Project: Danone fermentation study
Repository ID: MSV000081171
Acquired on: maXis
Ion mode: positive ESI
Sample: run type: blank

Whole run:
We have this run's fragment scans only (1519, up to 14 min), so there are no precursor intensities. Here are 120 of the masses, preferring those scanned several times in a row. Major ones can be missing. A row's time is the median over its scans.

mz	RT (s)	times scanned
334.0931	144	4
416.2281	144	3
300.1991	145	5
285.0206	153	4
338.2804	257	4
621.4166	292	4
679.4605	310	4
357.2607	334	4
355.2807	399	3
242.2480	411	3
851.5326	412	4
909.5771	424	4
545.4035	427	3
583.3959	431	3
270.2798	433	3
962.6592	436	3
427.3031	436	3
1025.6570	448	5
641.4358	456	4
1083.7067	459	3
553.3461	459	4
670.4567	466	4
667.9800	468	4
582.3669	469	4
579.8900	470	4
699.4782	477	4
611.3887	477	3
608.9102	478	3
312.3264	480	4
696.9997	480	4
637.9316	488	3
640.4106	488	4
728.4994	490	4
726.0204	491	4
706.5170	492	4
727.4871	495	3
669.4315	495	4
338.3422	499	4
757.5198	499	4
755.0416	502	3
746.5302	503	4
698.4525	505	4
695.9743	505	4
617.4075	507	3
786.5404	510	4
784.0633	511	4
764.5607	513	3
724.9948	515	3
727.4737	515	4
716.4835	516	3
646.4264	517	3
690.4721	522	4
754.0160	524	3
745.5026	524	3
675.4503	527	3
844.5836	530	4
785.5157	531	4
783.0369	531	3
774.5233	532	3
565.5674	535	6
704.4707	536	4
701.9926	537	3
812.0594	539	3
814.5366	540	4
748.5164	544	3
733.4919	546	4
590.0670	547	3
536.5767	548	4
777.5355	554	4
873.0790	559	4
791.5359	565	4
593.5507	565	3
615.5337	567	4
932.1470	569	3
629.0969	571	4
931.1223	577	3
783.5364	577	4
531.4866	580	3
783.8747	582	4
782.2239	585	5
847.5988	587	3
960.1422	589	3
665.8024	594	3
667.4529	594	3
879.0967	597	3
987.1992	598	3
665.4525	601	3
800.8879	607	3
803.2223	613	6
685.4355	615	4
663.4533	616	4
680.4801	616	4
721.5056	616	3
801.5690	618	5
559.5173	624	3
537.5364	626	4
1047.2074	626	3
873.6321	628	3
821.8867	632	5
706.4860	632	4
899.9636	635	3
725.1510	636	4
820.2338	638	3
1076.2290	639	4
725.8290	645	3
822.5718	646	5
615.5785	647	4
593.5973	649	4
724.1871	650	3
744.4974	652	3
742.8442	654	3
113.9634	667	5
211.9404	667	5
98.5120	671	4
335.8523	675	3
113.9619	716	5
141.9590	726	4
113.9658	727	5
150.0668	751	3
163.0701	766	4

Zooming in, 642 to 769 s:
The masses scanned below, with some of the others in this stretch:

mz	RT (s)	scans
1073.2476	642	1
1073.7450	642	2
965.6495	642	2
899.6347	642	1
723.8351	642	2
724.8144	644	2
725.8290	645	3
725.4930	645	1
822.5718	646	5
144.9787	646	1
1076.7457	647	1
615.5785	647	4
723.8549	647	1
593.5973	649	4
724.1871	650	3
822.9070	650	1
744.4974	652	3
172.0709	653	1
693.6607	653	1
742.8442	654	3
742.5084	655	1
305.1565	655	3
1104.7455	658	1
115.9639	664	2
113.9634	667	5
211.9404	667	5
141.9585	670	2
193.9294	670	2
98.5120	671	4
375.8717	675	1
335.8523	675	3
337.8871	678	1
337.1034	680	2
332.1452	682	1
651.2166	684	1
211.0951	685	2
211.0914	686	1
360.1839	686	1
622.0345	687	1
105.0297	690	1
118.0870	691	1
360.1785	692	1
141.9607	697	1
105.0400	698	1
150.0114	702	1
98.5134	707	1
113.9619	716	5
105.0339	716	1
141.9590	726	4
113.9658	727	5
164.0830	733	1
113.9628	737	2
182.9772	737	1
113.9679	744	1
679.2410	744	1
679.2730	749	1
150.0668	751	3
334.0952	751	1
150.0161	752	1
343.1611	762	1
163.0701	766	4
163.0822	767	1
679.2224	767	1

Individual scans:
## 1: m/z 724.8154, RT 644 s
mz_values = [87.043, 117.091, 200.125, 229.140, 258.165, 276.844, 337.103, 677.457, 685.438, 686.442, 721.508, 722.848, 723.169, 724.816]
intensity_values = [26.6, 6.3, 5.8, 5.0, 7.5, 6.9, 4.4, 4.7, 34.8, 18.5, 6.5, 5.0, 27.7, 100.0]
Low-mass fragments fit 117.091 C6H13O2+, 87.043 C4H7O2+.

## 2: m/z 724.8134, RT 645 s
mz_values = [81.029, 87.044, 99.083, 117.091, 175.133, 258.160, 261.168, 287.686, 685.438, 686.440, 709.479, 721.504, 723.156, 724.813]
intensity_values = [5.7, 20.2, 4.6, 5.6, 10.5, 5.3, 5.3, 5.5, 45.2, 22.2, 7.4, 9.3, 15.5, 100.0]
Low-mass fragments fit 117.091 C6H13O2+, 87.044 C4H7O2+.

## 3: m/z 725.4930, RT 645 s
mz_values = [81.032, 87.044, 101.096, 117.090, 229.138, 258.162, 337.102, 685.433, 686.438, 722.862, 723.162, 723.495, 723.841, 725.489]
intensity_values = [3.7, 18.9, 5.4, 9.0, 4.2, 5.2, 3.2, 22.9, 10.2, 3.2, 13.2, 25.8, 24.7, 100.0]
Low-mass fragments fit 101.096 C6H13O+, 87.044 C4H7O2+.

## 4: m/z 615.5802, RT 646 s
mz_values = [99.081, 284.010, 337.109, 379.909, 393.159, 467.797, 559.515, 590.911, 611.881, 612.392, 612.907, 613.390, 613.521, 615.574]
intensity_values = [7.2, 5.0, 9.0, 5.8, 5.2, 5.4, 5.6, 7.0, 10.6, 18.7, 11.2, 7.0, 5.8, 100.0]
Precursor loses C4H8 to 559.515. Low-mass fragments fit 99.081 C6H11O+.

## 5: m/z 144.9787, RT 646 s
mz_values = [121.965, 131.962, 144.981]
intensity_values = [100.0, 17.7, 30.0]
Reads as inorganic or metal-containing ion. Confidence 0.80.

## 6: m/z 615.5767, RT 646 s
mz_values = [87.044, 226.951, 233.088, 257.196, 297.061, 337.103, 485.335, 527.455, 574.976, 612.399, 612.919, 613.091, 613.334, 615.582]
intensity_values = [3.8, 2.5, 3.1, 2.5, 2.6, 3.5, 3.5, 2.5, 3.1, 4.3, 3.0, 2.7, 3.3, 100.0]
Ion formula probably C38H76N2NaO2+. Another ion of the same compound would help confirm this.

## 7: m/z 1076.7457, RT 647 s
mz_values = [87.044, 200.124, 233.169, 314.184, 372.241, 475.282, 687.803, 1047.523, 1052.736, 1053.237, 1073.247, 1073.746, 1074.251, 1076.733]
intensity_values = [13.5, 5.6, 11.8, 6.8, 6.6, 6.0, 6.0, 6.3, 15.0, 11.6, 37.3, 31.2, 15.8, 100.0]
Low-mass fragments fit 87.044 C4H7O2+.

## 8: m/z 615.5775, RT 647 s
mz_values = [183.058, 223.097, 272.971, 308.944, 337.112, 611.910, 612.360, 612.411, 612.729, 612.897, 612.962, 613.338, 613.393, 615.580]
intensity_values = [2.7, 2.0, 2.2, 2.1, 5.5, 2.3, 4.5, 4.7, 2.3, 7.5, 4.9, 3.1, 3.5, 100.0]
Ion formula probably C38H76N2NaO2+. Another ion of the same compound would help confirm this.

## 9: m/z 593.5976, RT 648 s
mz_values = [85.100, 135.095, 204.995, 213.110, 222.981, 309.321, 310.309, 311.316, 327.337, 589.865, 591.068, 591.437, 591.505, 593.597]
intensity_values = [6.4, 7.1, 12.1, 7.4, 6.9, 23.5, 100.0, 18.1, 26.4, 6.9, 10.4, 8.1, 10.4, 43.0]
C38H77N2O2+; most likely C38H76N2O2 as [M+H]+. No structure assigned. Confidence 0.80. Likely class: Fatty Acyls.
Chance of each structure for C38H76N2O2 [M+H]+:
- 48% CCCCCCCCCCCCCCCCCC(=O)NCCNC(=O)CCCCCCCCCCCCCCCCC
- 9% CC(C)CCCCCCCCCCCCCCC(=O)NCCNC(=O)CCCCCCCCCCCCCCC(C)C
- 43% other
Annotated peaks:
- m/z 593.597 C38H77N2O2+ precursor
- m/z 327.337 C20H43N2O+
- m/z 310.309 C20H40NO+

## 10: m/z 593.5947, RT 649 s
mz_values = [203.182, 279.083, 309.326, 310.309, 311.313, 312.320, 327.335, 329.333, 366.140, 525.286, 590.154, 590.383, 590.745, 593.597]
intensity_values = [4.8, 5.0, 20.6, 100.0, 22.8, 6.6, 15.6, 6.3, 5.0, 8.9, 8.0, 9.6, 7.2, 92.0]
Tentatively CCCCCCCCCCCCCCCCCC(=O)NCCNC(=O)CCCCCCCCCCCCCCCCC or a related isomer (C38H76N2O2, [M+H]+). A better scan would help confirm this. Confidence 0.66.
Annotated peaks:
- m/z 593.597 C38H77N2O2+ precursor
- m/z 327.335 C20H43N2O+
- m/z 310.309 C20H40NO+
- m/z 309.326 C20H41N2+

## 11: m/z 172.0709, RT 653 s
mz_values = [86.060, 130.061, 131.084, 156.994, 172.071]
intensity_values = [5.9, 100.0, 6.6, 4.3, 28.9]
C6H10N3O3+; most likely C6H9N3O3 as [M+H]+. No structure assigned. Confidence 0.71.
Annotated peaks:
- m/z 172.071 C6H10N3O3+ precursor
- m/z 130.061 C4H8N3O2+ (C2H2O lost)
- m/z 86.060 C4H8NO+ (C2H2N2O2 lost)

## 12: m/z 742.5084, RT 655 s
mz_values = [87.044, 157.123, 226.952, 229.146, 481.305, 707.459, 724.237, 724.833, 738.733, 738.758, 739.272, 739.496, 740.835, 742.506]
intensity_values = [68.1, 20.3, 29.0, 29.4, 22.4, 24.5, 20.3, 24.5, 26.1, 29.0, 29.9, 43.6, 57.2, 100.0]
Low-mass fragments fit 157.123 C9H17O2+, 87.044 C4H7O2+.

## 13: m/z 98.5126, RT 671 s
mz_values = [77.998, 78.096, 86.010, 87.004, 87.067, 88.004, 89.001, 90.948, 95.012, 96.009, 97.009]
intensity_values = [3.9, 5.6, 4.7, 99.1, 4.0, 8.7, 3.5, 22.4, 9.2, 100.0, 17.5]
Unknown.

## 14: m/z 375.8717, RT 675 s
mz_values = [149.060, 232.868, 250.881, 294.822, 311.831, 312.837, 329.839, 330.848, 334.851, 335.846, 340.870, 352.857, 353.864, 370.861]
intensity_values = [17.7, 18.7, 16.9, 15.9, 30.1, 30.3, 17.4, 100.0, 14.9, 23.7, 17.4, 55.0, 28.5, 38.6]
Reads as inorganic or metal-containing ion. Confidence 0.65.

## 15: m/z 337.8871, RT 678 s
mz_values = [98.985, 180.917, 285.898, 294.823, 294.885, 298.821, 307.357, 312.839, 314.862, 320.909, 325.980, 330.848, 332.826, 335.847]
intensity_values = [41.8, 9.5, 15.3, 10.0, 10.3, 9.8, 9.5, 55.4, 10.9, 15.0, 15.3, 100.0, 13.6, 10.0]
Reads as inorganic or metal-containing ion. Confidence 0.65.

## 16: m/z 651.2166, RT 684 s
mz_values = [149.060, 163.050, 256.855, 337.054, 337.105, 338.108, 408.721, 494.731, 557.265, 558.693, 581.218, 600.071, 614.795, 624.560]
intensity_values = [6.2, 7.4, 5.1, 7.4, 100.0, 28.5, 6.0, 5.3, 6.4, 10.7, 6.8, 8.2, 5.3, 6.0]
Ion formula probably C36H36NaO10+. A better scan would help confirm this. Confidence 0.78.
Annotated peaks:
- m/z 581.218 C35H33O8+ (CH3NaO2 lost)
- m/z 149.060 C9H9O2+

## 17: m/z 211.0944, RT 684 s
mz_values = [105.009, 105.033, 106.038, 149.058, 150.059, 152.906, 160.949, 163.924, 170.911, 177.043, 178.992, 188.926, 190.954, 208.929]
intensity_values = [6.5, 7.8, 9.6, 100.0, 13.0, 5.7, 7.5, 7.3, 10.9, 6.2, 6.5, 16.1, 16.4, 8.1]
Ion formula probably C9H16NaO4+. This spectrum alone may not be enough to confirm it. Confidence 0.60.
Annotated peaks:
- m/z 149.058 C7H10NaO2+ (C2H6O2 lost)
- m/z 105.033 C7H5O+

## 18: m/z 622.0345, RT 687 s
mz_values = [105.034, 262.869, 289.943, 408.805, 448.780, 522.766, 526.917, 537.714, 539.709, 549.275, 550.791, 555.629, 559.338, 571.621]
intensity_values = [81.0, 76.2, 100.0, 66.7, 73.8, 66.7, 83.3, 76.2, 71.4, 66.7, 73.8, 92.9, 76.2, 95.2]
Reads as inorganic or metal-containing ion. Confidence 0.65.

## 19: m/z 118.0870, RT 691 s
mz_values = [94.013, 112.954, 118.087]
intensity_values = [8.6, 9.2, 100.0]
Ion formula probably C5H12NO2+. A better scan would help confirm this.

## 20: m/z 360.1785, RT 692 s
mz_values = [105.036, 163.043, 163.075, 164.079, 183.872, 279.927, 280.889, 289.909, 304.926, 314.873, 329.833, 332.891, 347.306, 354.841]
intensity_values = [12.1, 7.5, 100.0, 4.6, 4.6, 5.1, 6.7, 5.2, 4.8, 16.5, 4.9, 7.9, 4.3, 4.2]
Composition C20H26NO5+; not identified further. A better scan would help confirm this. Confidence 0.92.
Annotated peaks:
- m/z 163.075 C10H11O2+

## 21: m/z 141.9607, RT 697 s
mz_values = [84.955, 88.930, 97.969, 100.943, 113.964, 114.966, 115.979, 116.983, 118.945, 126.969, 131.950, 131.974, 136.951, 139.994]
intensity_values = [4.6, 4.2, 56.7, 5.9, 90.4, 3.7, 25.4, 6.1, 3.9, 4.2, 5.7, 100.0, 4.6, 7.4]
Reads as inorganic or metal-containing ion. Confidence 0.80.

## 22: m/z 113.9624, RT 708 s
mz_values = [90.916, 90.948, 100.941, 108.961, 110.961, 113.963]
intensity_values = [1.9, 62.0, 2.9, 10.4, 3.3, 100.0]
Reads as inorganic or metal-containing ion. A better scan would help confirm this. Confidence 0.68.

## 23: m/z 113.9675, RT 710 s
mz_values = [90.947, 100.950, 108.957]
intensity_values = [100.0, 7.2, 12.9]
Reads as inorganic or metal-containing ion. A better scan would help confirm this. Confidence 0.70.

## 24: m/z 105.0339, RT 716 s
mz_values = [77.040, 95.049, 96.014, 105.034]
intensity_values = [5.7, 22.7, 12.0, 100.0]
Ion formula probably C7H5O+.

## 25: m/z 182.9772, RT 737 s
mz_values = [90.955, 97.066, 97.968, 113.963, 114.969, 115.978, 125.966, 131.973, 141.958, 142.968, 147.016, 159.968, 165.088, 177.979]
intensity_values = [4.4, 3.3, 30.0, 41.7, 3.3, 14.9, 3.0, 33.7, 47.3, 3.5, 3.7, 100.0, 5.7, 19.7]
Reads as inorganic or metal-containing ion. Confidence 0.80.

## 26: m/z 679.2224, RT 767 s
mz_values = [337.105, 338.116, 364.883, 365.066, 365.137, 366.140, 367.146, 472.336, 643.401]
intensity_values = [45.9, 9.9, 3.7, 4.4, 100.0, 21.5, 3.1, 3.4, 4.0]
Ranked ion formulas (unconfirmed): C32H39O16+, score 0.84. Top candidate: [M+H]+ of C32H38O16. Under C32H39O16+: fragments: 365.137 C22H21O5+, 365.066 C20H13O7+, 337.105 C20H17O5+.

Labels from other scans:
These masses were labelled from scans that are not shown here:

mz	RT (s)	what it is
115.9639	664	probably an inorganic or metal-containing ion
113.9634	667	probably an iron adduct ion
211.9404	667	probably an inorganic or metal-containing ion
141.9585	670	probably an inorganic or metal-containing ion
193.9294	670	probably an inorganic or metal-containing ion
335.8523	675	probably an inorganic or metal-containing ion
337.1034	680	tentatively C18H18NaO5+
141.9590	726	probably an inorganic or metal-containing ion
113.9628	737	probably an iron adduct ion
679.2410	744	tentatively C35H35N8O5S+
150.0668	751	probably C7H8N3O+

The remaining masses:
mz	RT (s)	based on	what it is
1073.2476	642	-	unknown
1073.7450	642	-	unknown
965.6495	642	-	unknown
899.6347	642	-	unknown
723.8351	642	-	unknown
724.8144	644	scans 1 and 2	unknown
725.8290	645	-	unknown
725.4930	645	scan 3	unknown
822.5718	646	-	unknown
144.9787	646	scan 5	probably an inorganic or metal-containing ion
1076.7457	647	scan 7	unknown
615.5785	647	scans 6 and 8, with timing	probably [M+Na]+ of the molecule that gives 593.5973 (C38H76N2O2), usually a lab contaminant
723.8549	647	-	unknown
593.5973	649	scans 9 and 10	tentatively CCCCCCCCCCCCCCCCCC(=O)NCCNC(=O)CCCCCCCCCCCCCCCCC or an isomer, C38H76N2O2 [M+H]+, usually a lab contaminant
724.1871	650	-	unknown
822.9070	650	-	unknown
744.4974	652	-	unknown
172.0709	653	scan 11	probably C6H9N3O3 [M+H]+
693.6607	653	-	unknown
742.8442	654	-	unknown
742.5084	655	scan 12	unknown
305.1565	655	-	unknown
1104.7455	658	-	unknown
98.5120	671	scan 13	unknown
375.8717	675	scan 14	probably an inorganic or metal-containing ion
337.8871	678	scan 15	probably an inorganic or metal-containing ion
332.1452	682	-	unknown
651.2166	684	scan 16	tentatively C36H36NaO10+
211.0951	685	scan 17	tentatively C9H16NaO4+
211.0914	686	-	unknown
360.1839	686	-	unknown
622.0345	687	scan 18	probably an inorganic or metal-containing ion
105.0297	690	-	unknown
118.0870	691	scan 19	tentatively C5H12NO2+
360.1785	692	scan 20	probably C20H26NO5+
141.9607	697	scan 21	probably an inorganic or metal-containing ion
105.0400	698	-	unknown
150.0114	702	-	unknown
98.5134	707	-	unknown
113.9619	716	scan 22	probably an inorganic or metal-containing ion
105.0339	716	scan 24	tentatively C7H5O+
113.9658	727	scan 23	probably an inorganic or metal-containing ion
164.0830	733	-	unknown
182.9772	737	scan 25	probably an inorganic or metal-containing ion
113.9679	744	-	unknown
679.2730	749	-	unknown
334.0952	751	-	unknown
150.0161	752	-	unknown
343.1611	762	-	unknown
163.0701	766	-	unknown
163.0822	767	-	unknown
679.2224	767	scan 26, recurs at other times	unknown (perhaps background, or a peak's tail)

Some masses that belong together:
- At 649 s, 2 masses probably come from one molecule, tentatively CCCCCCCCCCCCCCCCCC(=O)NCCNC(=O)CCCCCCCCCCCCCCCCC or an isomer (C38H76N2O2), usually a lab contaminant: 593.5973 [M+H]+ and 615.5785 [M+Na]+.